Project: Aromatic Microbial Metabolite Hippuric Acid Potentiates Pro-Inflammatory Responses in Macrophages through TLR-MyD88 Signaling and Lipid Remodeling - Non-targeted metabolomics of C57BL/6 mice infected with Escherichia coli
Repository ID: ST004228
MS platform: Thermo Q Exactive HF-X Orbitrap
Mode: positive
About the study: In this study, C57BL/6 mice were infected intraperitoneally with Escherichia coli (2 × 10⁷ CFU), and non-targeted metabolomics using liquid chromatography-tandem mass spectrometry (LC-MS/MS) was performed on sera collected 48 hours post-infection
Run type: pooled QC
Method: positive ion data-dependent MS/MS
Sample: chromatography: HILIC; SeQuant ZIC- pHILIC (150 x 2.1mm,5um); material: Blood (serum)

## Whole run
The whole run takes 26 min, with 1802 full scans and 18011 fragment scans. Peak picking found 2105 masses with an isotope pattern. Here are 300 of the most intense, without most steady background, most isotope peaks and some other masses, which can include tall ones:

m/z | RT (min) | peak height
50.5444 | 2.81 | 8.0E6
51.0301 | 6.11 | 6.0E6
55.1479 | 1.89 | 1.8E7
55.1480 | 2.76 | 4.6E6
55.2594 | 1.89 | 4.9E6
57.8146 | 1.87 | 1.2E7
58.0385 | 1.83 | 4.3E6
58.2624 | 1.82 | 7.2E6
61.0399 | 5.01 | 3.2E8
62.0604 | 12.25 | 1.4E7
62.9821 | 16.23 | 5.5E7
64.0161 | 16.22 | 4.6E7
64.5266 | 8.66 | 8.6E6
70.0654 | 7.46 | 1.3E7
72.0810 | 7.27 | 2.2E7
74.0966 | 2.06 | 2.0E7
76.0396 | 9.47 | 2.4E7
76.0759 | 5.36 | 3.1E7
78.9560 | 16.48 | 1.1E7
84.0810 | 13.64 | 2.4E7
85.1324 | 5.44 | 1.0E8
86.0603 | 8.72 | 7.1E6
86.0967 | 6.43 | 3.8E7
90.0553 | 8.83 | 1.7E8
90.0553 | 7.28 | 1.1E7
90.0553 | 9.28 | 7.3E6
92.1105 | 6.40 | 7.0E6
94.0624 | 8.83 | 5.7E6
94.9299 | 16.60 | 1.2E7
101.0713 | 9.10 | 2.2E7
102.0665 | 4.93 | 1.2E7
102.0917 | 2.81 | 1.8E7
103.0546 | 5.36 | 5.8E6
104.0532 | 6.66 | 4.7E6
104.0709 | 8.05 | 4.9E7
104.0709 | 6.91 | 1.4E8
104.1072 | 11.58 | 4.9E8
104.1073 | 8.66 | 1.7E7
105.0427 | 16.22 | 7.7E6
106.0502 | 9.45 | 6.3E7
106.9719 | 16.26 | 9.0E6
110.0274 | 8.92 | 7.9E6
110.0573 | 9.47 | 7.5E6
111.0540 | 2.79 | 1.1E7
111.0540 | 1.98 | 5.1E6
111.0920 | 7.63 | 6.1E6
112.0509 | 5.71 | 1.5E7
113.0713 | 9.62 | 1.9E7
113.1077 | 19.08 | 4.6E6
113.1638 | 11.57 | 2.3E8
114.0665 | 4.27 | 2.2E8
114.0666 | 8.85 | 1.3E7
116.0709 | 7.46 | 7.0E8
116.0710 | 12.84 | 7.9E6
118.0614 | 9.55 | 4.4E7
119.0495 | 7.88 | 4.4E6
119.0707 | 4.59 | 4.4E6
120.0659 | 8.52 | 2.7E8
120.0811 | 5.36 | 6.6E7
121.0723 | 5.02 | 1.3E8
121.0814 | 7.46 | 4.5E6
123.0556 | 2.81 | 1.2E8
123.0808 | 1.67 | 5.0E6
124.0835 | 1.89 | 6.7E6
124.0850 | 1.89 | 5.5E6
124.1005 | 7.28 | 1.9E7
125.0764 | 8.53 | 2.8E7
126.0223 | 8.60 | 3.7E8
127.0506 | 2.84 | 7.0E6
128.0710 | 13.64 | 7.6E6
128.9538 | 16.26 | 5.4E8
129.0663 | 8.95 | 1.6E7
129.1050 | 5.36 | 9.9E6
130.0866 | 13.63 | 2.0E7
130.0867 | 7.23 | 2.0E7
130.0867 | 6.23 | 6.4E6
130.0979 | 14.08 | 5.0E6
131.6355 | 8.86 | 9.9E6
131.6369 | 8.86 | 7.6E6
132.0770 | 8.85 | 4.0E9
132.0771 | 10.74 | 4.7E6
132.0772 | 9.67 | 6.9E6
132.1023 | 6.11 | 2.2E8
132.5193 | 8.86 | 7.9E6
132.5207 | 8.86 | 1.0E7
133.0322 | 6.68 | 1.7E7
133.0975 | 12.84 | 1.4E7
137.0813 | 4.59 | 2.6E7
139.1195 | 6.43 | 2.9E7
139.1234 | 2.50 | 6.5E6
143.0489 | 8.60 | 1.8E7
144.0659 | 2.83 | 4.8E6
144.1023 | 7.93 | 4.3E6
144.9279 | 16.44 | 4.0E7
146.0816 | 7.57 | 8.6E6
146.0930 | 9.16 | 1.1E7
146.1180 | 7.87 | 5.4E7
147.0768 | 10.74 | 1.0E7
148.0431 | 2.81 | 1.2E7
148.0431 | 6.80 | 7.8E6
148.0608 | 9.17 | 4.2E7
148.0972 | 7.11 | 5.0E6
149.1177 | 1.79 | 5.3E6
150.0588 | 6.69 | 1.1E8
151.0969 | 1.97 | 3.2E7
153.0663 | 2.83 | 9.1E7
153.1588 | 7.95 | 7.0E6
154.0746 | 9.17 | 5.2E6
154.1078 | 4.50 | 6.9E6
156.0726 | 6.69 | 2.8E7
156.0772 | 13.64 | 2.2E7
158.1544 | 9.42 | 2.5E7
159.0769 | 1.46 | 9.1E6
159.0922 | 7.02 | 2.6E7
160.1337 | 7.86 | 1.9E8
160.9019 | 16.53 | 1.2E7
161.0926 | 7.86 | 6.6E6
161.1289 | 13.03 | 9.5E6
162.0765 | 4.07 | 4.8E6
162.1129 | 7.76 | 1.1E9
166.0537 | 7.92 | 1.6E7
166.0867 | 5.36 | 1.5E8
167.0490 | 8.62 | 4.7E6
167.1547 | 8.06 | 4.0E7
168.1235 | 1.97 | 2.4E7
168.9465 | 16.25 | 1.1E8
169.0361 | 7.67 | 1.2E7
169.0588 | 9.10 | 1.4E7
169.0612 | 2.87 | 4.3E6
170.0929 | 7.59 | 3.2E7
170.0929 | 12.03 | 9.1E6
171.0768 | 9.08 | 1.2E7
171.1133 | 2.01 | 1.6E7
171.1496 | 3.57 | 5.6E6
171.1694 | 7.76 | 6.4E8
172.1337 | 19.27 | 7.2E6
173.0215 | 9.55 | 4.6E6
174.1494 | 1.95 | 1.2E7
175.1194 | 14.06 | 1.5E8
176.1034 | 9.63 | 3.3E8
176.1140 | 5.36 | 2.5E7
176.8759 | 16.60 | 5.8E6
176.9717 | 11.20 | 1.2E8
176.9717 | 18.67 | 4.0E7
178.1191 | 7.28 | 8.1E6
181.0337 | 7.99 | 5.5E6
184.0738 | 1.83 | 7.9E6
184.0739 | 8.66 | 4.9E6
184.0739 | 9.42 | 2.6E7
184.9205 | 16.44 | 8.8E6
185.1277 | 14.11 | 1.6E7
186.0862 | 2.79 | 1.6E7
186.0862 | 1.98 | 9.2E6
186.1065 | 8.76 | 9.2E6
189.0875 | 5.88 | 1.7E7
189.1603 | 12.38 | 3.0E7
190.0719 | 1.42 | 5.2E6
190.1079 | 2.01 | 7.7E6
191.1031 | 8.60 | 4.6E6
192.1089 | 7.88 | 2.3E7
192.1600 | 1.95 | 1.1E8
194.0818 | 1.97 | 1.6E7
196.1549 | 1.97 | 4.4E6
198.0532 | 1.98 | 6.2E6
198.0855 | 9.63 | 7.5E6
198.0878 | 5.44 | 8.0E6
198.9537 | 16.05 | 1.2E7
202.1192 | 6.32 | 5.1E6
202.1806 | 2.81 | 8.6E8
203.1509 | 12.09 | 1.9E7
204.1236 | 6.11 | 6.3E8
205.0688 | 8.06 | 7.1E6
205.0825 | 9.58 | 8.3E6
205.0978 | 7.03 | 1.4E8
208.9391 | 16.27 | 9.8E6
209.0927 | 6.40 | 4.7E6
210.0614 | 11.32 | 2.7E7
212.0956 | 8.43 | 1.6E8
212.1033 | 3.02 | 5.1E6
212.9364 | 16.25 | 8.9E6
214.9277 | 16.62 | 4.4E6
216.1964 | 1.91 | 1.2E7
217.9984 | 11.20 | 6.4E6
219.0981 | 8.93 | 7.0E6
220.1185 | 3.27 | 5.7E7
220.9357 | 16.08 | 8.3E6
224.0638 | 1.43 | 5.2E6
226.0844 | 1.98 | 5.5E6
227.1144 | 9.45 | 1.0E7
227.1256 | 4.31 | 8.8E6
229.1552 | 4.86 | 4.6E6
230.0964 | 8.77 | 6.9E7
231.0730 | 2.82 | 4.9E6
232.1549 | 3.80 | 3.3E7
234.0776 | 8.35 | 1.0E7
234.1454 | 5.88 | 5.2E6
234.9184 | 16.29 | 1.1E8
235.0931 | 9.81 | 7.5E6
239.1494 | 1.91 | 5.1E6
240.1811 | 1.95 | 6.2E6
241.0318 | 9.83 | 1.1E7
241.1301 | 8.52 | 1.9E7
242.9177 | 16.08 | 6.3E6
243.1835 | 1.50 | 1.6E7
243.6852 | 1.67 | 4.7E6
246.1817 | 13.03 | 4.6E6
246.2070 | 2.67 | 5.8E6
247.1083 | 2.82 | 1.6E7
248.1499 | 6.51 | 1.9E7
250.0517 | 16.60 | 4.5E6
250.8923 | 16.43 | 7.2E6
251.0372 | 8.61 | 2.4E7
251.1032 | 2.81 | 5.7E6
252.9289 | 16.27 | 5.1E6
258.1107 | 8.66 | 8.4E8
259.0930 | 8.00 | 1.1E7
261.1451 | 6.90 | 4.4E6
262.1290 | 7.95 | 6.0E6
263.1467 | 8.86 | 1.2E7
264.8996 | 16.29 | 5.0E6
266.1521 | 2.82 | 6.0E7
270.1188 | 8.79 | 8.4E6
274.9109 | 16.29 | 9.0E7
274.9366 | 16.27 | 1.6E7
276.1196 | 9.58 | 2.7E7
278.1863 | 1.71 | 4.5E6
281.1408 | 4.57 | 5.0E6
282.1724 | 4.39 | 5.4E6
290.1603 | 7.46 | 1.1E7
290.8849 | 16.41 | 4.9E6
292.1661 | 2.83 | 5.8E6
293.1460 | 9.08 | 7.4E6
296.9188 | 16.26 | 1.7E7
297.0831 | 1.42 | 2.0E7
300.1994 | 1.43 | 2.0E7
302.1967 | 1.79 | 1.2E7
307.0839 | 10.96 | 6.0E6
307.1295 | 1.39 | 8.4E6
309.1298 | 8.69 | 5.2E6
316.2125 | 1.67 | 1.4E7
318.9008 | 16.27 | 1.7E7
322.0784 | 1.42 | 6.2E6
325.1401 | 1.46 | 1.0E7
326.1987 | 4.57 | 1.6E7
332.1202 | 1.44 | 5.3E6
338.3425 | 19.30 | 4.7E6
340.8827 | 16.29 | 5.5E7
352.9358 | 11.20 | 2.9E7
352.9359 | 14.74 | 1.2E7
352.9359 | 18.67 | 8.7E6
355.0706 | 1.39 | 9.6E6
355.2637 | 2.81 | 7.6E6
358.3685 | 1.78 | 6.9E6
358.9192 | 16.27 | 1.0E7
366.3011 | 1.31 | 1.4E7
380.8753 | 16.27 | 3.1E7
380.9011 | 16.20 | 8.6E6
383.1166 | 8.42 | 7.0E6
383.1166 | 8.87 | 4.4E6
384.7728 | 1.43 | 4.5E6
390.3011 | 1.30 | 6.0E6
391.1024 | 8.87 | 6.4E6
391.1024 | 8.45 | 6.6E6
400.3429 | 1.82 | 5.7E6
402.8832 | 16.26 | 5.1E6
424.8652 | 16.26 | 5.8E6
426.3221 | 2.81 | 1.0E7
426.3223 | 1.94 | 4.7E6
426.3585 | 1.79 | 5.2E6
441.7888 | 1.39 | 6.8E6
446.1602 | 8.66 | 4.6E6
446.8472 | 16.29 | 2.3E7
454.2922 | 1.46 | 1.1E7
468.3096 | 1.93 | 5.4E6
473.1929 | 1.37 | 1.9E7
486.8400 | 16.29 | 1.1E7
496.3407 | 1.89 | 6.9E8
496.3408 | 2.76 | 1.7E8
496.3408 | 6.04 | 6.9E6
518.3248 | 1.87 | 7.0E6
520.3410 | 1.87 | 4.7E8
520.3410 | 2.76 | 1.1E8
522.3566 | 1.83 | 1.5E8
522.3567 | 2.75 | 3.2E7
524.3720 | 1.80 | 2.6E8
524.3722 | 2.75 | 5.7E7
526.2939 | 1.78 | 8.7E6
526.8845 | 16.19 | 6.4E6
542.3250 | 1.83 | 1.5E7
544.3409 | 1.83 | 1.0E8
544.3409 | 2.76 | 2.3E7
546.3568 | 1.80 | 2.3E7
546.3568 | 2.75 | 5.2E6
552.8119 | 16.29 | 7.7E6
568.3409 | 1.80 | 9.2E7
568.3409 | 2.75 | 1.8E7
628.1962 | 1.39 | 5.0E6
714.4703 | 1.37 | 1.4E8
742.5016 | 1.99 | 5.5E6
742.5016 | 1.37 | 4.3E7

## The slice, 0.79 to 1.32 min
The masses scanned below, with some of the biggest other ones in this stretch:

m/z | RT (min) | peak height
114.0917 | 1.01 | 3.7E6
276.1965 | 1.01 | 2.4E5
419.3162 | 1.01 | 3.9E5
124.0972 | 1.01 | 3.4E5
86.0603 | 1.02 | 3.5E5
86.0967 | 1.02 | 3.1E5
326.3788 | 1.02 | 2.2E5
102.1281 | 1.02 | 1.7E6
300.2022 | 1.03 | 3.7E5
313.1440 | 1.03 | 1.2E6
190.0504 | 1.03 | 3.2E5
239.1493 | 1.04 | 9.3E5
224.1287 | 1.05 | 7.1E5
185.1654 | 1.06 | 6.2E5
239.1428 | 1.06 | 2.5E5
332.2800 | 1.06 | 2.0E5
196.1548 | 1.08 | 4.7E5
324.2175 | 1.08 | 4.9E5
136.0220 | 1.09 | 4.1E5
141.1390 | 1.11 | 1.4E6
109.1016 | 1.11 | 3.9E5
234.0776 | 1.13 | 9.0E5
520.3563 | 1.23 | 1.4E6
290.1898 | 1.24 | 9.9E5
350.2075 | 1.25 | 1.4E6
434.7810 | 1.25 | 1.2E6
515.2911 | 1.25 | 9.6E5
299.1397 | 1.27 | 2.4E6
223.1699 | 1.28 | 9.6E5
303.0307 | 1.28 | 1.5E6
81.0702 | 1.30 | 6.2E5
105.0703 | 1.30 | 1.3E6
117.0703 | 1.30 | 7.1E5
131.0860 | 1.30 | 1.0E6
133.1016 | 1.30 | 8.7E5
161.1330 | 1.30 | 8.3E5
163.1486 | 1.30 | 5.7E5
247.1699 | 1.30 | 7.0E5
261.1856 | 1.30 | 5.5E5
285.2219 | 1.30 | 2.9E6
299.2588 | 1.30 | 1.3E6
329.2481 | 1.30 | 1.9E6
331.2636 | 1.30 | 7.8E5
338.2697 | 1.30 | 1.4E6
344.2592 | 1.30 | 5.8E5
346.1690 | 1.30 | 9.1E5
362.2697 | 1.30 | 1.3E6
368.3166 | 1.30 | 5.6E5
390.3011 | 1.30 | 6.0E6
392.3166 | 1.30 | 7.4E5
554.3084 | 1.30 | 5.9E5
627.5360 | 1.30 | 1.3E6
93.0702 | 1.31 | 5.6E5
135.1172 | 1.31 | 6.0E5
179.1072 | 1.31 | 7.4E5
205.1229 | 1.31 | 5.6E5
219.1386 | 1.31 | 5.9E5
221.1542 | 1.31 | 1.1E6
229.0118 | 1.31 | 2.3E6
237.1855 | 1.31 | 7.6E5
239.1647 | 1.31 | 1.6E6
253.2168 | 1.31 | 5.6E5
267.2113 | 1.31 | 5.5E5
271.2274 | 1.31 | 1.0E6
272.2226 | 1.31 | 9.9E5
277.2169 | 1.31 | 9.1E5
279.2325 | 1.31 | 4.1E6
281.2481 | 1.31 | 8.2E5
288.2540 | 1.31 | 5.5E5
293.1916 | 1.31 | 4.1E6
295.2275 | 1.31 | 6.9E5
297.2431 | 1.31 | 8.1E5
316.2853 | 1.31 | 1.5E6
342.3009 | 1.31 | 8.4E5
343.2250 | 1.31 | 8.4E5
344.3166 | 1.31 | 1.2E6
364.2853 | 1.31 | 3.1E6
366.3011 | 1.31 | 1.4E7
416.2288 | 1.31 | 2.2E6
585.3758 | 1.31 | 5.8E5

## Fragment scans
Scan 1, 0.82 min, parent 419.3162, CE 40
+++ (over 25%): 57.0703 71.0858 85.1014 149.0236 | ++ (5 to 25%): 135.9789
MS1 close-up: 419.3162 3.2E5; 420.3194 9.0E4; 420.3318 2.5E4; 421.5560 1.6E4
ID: Composition C26H43O4+; not identified further. Confidence 1.00.
Peak assignments:
- m/z 149.0236 C8H5O3+
- m/z 85.1014 C6H13+
- m/z 71.0858 C5H11+
- m/z 57.0703 C4H9+

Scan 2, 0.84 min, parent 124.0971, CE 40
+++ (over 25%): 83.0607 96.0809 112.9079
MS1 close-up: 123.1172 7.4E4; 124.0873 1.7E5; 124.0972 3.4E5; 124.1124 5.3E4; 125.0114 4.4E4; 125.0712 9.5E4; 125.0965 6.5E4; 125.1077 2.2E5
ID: Best ion formula, uncertain: C4H14NO3+. This ion alone may not settle the call.

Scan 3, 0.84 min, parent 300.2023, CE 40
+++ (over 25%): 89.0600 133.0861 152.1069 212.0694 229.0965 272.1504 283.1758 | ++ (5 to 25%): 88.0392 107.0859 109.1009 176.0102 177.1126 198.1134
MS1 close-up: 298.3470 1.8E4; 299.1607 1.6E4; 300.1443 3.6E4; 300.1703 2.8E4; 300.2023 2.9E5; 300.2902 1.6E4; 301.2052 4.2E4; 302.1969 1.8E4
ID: Composition C12H30NO7+; not identified further. Confidence 0.99.
Peak assignments:
- m/z 283.1758 C12H27O7+ (NH3 lost)
- m/z 198.1134 C10H16NO3+
- m/z 152.1069 C9H14NO+
- m/z 133.0861 C6H13O3+
- m/z 109.1009 C8H13+
- m/z 107.0859 C8H11+
- m/z 89.0600 C4H9O2+

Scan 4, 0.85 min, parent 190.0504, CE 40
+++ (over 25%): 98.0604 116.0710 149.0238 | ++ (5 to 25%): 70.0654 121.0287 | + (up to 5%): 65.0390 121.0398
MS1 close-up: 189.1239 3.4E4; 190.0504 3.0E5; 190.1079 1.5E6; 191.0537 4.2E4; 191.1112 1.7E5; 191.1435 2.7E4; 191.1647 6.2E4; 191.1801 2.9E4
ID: Best ion formula, uncertain: C10H8NO3+. The spectrum may be mixed.

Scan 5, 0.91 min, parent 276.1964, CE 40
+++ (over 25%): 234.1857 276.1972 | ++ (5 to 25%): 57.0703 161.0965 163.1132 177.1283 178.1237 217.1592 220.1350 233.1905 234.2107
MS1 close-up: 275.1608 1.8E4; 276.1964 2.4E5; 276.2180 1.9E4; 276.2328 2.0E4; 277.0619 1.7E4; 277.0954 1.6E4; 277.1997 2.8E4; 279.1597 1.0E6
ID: Composition C17H26NO2+; not identified further. Confidence 0.93.
Peak assignments:
- m/z 276.1972 C17H26NO2+ (precursor)
- m/z 234.1857 C15H24NO+ (C2H2O lost)
- m/z 233.1905 C16H25O+ (HNCO lost)
- m/z 217.1592 C15H21O+ (C2H5NO lost)
- m/z 178.1237 C11H16NO+ (C6H10O lost)
- m/z 177.1283 C12H17O+ (C5H9NO lost)
- m/z 163.1132 C11H15O+
- m/z 161.0965 C11H13O+
- m/z 57.0703 C4H9+

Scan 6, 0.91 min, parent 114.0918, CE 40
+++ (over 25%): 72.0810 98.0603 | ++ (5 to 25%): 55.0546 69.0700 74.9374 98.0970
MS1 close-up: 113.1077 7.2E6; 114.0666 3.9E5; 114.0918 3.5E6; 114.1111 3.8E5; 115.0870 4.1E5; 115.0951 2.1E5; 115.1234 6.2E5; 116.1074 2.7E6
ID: Composition C6H12NO+; not identified further. Confidence 1.00.
Peak assignments:
- m/z 98.0603 C5H8NO+ (CH4 lost)
- m/z 72.0810 C4H10N+ (C2H2O lost)
- m/z 69.0700 C5H9+ (CH3NO lost)
- m/z 55.0546 C4H7+ (C2H5NO lost)

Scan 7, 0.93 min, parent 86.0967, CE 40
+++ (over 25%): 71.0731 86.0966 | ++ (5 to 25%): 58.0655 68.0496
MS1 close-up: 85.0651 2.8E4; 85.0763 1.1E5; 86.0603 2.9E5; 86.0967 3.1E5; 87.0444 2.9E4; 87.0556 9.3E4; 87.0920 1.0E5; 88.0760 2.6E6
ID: Composition C5H12N+; not identified further. Confidence 1.00.
Peak assignments:
- m/z 86.0966 C5H12N+ (precursor)
- m/z 58.0655 C3H8N+ (C2H4 lost)
Ranked candidates:
- n,n,n-trimethylethenaminium, C=C[N+](C)(C)C as [M]+ 0.28
- 1-methanidyl-2-methylazetidin-1-ium, [CH2-][NH+]1CCC1C as [M+H]+ 0.03
- none of these 0.69

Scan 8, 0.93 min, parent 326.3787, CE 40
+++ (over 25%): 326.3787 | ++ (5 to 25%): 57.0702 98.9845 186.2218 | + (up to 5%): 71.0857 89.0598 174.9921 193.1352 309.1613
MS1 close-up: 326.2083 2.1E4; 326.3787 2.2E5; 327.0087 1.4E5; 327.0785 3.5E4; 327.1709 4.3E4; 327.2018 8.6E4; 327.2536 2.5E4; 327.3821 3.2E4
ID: Composition C22H48N+; not identified further.

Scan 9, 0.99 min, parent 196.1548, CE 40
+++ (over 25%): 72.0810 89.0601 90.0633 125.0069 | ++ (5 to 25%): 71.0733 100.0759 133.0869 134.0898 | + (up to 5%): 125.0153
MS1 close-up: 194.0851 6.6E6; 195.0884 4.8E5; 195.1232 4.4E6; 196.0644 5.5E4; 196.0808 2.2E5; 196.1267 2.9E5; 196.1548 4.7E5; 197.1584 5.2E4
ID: Best ion formula, uncertain: C8H22NO4+. The call may need more than this one scan. Confidence 0.76. The spectrum may be mixed.
Peak assignments:
- m/z 133.0869 C6H13O3+
- m/z 89.0601 C4H9O2+

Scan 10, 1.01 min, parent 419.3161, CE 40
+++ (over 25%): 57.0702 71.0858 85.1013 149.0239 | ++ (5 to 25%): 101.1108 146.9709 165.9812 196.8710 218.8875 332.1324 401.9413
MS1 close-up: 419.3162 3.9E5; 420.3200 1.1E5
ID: Ion C26H43O4+, likely [M+H]+ of C26H42O4; structure open. Confidence 0.96. Class: Benzene and substituted derivatives.
Peak assignments:
- m/z 149.0239 C8H5O3+
- m/z 85.1013 C6H13+
- m/z 71.0858 C5H11+
- m/z 57.0702 C4H9+

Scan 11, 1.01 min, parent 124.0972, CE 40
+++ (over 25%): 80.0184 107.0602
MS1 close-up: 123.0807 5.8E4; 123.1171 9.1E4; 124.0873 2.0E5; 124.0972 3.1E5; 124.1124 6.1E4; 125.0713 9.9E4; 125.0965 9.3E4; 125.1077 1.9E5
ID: Best ion formula, uncertain: C4H14NO3+. This ion alone may not settle the call.

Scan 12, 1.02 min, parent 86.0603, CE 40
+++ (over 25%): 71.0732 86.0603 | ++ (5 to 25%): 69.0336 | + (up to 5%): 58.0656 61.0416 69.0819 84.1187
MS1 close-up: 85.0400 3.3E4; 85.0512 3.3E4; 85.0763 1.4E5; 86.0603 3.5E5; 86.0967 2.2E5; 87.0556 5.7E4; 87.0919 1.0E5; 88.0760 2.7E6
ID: Composition C4H8NO+; not identified further. This scan alone may not settle the call.

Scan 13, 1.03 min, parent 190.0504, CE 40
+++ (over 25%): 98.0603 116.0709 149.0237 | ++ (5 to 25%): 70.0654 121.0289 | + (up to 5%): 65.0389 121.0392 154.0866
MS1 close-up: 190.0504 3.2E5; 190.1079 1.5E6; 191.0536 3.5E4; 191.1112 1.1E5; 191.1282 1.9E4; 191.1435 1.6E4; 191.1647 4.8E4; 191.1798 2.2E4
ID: Best ion formula, uncertain: C10H8NO3+. The spectrum may be mixed.

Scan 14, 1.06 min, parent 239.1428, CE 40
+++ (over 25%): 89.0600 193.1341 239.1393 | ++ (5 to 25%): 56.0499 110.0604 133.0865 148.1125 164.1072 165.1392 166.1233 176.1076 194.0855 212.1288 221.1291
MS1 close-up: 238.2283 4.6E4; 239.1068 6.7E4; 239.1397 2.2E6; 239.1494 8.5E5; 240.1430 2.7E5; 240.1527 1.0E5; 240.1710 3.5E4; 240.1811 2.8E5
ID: By mass alone: 133.0865 C6H13O3+, 89.0600 C4H9O2+. The spectrum may be mixed.

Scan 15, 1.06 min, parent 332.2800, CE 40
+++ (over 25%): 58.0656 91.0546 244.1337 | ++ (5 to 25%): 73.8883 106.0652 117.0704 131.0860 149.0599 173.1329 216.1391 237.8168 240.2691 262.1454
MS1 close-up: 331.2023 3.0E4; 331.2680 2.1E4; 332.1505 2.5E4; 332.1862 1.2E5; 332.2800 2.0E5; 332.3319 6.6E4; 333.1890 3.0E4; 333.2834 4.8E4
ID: By mass alone: 131.0860 C10H11+, 117.0704 C9H9+, 106.0652 C7H8N+, 91.0546 C7H7+, 58.0656 C3H8N+. The spectrum may be mixed.

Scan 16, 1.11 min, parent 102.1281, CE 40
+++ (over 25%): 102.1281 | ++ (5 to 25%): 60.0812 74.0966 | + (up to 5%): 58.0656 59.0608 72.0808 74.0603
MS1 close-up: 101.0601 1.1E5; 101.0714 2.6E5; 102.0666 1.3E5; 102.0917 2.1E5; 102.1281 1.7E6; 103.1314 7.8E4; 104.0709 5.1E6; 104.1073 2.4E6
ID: Composition C6H16N+; not identified further. Confidence 1.00.
Peak assignments:
- m/z 102.1281 C6H16N+ (precursor)
- m/z 74.0966 C4H12N+ (C2H4 lost)
- m/z 72.0808 C4H10N+ (C2H6 lost)
- m/z 60.0812 C3H10N+ (C3H6 lost)
- m/z 58.0656 C3H8N+ (C3H8 lost)

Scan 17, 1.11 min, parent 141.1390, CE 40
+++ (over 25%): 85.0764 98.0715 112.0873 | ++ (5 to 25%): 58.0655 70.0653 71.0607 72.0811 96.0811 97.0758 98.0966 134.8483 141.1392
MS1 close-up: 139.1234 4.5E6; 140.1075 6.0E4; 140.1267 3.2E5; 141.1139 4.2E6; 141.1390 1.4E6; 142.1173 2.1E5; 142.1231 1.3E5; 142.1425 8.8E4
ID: Ion C8H17N2+, likely [M+H]+ of C8H16N2; structure open. The spectrum may be mixed.

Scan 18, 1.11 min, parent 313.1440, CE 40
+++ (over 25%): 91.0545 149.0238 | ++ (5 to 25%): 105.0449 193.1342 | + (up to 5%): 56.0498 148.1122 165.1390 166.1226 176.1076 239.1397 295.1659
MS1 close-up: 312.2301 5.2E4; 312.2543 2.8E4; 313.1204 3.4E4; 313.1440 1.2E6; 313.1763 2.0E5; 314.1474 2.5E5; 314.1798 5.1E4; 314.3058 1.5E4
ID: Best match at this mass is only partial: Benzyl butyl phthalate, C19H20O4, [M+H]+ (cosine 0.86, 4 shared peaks). By mass alone: 105.0449 C6H5N2+, 91.0545 C7H7+.

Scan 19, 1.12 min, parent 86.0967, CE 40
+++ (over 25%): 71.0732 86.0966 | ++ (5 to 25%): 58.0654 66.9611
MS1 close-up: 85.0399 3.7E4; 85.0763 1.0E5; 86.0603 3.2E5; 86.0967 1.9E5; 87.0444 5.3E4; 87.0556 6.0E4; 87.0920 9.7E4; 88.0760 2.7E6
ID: Composition C5H12N+; not identified further. Confidence 0.99. Class: Organonitrogen compounds.
Peak assignments:
- m/z 86.0966 C5H12N+ (precursor)
- m/z 58.0654 C3H8N+ (C2H4 lost)
Ranked candidates:
- diethyl(methanidylidene)azanium, [CH-]=[N+](CC)CC as [M+H]+ 0.26
- n,n,n-trimethylethenaminium, C=C[N+](C)(C)C as [M]+ 0.09
- 1-methanidyl-2-methylazetidin-1-ium, [CH2-][NH+]1CCC1C as [M+H]+ 0.06
- none of these 0.59

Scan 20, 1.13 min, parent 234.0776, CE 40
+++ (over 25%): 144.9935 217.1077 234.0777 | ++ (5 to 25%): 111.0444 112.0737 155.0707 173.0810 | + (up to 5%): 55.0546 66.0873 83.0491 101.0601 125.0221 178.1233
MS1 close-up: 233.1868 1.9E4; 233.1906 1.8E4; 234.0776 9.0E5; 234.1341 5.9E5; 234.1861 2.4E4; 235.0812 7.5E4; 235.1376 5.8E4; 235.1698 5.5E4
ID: Ion C7H17NNaO4S+, likely [M+Na]+ of C7H17NO4S; structure open. Confidence 0.75.
Peak assignments:
- m/z 234.0777 C7H17NNaO4S+ (precursor)
- m/z 144.9935 C3H6NaO3S+ (C4H11NO lost)
- m/z 112.0737 C4H11NNaO+
- m/z 111.0444 C6H7O2+
- m/z 101.0601 C5H9O2+
- m/z 83.0491 C5H7O+
Ranked candidates for C7H17NO4S [M+Na]+:
- C[N+](C)(CCO)CCCS(=O)(=O)[O-] 0.35
- none of these 0.65

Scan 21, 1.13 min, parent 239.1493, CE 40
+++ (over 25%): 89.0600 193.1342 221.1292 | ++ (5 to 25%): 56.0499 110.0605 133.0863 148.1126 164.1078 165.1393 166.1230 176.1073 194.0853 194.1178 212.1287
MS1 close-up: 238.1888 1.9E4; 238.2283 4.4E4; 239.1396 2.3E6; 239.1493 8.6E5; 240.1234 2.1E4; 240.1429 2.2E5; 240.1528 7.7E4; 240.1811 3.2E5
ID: By mass alone: 166.1230 C10H16NO+, 165.1393 C10H17N2+, 164.1078 C10H14NO+, 133.0863 C6H13O3+, 110.0605 C6H8NO+, 89.0600 C4H9O2+, 56.0499 C3H6N+. The spectrum may be mixed.

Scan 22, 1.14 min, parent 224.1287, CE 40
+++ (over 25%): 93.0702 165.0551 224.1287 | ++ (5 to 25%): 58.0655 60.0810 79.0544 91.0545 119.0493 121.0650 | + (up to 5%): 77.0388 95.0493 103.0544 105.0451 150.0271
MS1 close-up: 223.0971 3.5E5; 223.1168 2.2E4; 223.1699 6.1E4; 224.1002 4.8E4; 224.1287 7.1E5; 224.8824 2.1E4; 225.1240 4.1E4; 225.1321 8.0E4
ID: Composition C12H18NO3+; not identified further. Confidence 1.00.
Peak assignments:
- m/z 224.1287 C12H18NO3+ (precursor)
- m/z 165.0551 C9H9O3+ (C3H9N lost)
- m/z 121.0650 C8H9O+
- m/z 119.0493 C8H7O+
- m/z 103.0544 C8H7+
- m/z 95.0493 C6H7O+
- m/z 93.0702 C7H9+
- m/z 91.0545 C7H7+
- m/z 79.0544 C6H7+
- m/z 77.0388 C6H5+
- m/z 60.0810 C3H10N+
- m/z 58.0655 C3H8N+
Ranked candidates for C12H18NO3 [M]+:
- tyrosine betaine, C[N+](C)(C)C(Cc1ccc(O)cc1)C(=O)O 0.10
- C[N+](C)(C)CC(OC(=O)O)c1ccccc1 (in silico) 0.05
- none of these 0.85

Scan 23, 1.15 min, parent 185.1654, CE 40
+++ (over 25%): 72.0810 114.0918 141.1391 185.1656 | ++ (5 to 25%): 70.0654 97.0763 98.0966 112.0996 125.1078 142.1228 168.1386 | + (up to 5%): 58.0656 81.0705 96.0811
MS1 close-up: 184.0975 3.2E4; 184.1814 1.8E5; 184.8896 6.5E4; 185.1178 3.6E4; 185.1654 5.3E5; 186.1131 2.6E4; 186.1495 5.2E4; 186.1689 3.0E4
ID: Composition C10H21N2O+; not identified further. Confidence 0.95.
Peak assignments:
- m/z 185.1656 C10H21N2O+ (precursor)
- m/z 168.1386 C10H18NO+ (NH3 lost)
- m/z 142.1228 C8H16NO+ (C2H5N lost)
- m/z 141.1391 C8H17N2+ (C2H4O lost)
- m/z 125.1078 C7H13N2+ (C3H8O lost)
- m/z 114.0918 C6H12NO+ (C4H9N lost)
- m/z 98.0966 C6H12N+ (C4H9NO lost)
- m/z 97.0763 C5H9N2+ (C5H12O lost)
- m/z 96.0811 C6H10N+ (C4H11NO lost)
- m/z 72.0810 C4H10N+
- m/z 70.0654 C4H8N+

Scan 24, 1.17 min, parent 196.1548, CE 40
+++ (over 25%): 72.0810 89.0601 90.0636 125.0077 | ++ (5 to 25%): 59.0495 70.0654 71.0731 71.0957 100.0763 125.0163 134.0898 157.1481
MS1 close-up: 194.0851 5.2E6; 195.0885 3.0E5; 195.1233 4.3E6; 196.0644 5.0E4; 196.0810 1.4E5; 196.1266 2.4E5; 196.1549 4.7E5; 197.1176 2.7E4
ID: Unassigned. The spectrum may be mixed.

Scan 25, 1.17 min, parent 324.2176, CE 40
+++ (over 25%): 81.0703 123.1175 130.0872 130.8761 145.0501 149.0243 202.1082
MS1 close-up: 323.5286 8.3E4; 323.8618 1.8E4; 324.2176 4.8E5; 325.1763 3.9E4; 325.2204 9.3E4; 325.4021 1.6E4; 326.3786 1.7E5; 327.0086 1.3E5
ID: Best ion formula, uncertain: C18H30NO4+. Confidence 0.79.
Peak assignments:
- m/z 202.1082 C9H16NO4+
- m/z 149.0243 C8H5O3+
- m/z 145.0501 C6H9O4+
- m/z 130.0872 C6H12NO2+
- m/z 123.1175 C9H15+
- m/z 81.0703 C6H9+

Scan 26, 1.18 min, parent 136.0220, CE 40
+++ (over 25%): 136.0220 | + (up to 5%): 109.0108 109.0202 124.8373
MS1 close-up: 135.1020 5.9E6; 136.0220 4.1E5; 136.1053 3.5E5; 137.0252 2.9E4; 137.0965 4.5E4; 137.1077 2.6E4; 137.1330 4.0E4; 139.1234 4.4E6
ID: Composition C7H6NS+; not identified further. Confidence 0.92.
Peak assignments:
- m/z 136.0220 C7H6NS+ (precursor)
- m/z 109.0108 C6H5S+ (HCN lost)

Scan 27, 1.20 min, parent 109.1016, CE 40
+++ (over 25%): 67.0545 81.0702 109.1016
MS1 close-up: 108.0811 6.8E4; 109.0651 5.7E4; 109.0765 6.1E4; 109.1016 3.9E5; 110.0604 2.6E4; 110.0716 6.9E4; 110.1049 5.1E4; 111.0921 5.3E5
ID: Composition C8H13+; not identified further. Confidence 1.00.
Peak assignments:
- m/z 109.1016 C8H13+ (precursor)
- m/z 81.0702 C6H9+ (C2H4 lost)
- m/z 67.0545 C5H7+ (C3H6 lost)

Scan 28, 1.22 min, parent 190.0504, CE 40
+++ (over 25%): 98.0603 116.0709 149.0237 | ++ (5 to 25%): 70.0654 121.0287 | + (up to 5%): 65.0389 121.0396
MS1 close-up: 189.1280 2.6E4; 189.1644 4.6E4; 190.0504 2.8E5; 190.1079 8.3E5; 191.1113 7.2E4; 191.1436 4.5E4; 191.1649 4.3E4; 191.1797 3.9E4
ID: Best ion formula, uncertain: C10H8NO3+. The spectrum may be mixed.

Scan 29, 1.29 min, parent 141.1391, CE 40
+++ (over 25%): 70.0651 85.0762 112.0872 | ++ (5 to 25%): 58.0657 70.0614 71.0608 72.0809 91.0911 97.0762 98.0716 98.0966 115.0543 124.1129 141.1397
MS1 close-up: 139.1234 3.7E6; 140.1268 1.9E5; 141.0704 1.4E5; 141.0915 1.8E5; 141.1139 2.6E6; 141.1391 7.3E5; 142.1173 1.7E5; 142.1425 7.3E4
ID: Ion C8H17N2+, likely [M+H]+ of C8H16N2; structure open. The spectrum may be mixed.

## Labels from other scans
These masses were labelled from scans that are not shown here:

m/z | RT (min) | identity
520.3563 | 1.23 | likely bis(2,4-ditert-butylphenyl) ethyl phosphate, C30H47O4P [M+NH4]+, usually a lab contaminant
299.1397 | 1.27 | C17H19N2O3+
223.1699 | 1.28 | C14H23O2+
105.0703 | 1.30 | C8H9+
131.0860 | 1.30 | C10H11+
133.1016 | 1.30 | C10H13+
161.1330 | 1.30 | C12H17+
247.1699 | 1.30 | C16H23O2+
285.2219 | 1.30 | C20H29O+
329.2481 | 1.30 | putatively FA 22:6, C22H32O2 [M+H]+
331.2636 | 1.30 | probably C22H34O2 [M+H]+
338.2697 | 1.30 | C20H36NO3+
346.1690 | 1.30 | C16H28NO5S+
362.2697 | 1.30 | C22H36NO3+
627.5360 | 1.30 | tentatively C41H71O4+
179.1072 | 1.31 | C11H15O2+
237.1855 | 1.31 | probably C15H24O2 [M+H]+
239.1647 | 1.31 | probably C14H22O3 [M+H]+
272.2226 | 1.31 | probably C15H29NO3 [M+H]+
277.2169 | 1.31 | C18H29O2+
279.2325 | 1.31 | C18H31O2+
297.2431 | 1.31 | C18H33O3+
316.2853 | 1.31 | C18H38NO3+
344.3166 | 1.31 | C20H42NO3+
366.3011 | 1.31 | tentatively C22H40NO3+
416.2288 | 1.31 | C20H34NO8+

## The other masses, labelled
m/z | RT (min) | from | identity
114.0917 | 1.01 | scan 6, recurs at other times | C6H12NO+ (perhaps background, or a peak's tail)
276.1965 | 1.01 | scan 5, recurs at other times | C17H26NO2+ (perhaps background, or a peak's tail)
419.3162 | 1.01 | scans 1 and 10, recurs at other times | probably C26H42O4 [M+H]+ (perhaps background, or a peak's tail)
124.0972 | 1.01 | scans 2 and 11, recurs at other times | tentatively C4H14NO3+ (perhaps background, or a peak's tail)
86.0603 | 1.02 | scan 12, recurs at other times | probably C4H8NO+ (perhaps background, or a peak's tail)
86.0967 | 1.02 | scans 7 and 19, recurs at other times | C5H12N+ (perhaps background, or a peak's tail)
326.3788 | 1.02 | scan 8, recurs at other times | probably C22H48N+ (perhaps background, or a peak's tail)
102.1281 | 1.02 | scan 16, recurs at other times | C6H16N+ (perhaps background, or a peak's tail)
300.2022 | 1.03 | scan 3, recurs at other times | C12H30NO7+ (perhaps background, or a peak's tail)
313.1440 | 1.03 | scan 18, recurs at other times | unassigned (perhaps background, or a peak's tail)
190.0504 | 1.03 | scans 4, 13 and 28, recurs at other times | tentatively C10H8NO3+ (the spectrum may be mixed) (perhaps background, or a peak's tail)
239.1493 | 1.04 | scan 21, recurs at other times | unassigned (perhaps background, or a peak's tail)
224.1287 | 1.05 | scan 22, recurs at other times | C12H18NO3+ (perhaps background, or a peak's tail)
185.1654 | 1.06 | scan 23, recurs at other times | C10H21N2O+ (perhaps background, or a peak's tail)
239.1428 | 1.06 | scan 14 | unassigned
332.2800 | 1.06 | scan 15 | unassigned
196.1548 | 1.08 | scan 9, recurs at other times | tentatively C8H22NO4+ (the spectrum may be mixed) (perhaps background, or a peak's tail)
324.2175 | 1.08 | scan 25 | tentatively C18H30NO4+
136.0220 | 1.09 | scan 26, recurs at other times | C7H6NS+ (perhaps background, or a peak's tail)
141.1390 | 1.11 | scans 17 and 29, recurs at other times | probably C8H16N2 [M+H]+ (the spectrum may be mixed) (perhaps background, or a peak's tail)
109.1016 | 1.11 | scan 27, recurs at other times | C8H13+ (perhaps background, or a peak's tail)
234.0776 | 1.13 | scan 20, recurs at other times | probably C7H17NO4S [M+Na]+ (perhaps background, or a peak's tail)
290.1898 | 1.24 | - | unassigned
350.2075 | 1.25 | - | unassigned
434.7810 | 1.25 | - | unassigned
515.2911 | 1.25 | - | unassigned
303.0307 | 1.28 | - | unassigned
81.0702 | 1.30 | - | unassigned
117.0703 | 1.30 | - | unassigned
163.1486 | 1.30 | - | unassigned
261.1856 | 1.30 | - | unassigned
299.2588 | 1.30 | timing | probably [M+H]+ of the molecule that gives 316.2853 (C18H34O3)
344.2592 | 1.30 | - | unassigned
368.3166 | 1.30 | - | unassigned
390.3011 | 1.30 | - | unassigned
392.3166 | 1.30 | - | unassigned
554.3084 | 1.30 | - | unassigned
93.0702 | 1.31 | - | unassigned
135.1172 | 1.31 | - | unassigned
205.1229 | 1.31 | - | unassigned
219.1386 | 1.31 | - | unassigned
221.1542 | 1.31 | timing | probably [M+H-H2O]+ of the molecule that gives 239.1647 (C14H22O3)
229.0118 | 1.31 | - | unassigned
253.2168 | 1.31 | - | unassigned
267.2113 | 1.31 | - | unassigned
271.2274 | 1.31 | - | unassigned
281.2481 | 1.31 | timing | probably [M+H-H2O]+ of the molecule that gives 316.2853 (C18H34O3)
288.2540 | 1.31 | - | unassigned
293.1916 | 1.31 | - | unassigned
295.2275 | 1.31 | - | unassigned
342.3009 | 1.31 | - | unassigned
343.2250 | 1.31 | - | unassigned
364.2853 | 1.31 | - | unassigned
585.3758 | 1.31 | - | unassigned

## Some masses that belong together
- At 1.31 min, 2 masses probably come from one molecule, C14H22O3: 239.1647 [M+H]+ and 221.1542 [M+H-H2O]+.
- At 1.31 min, 3 masses probably come from one molecule, C18H34O3: 316.2853 [M+NH4]+, 299.2588 [M+H]+ and 281.2481 [M+H-H2O]+.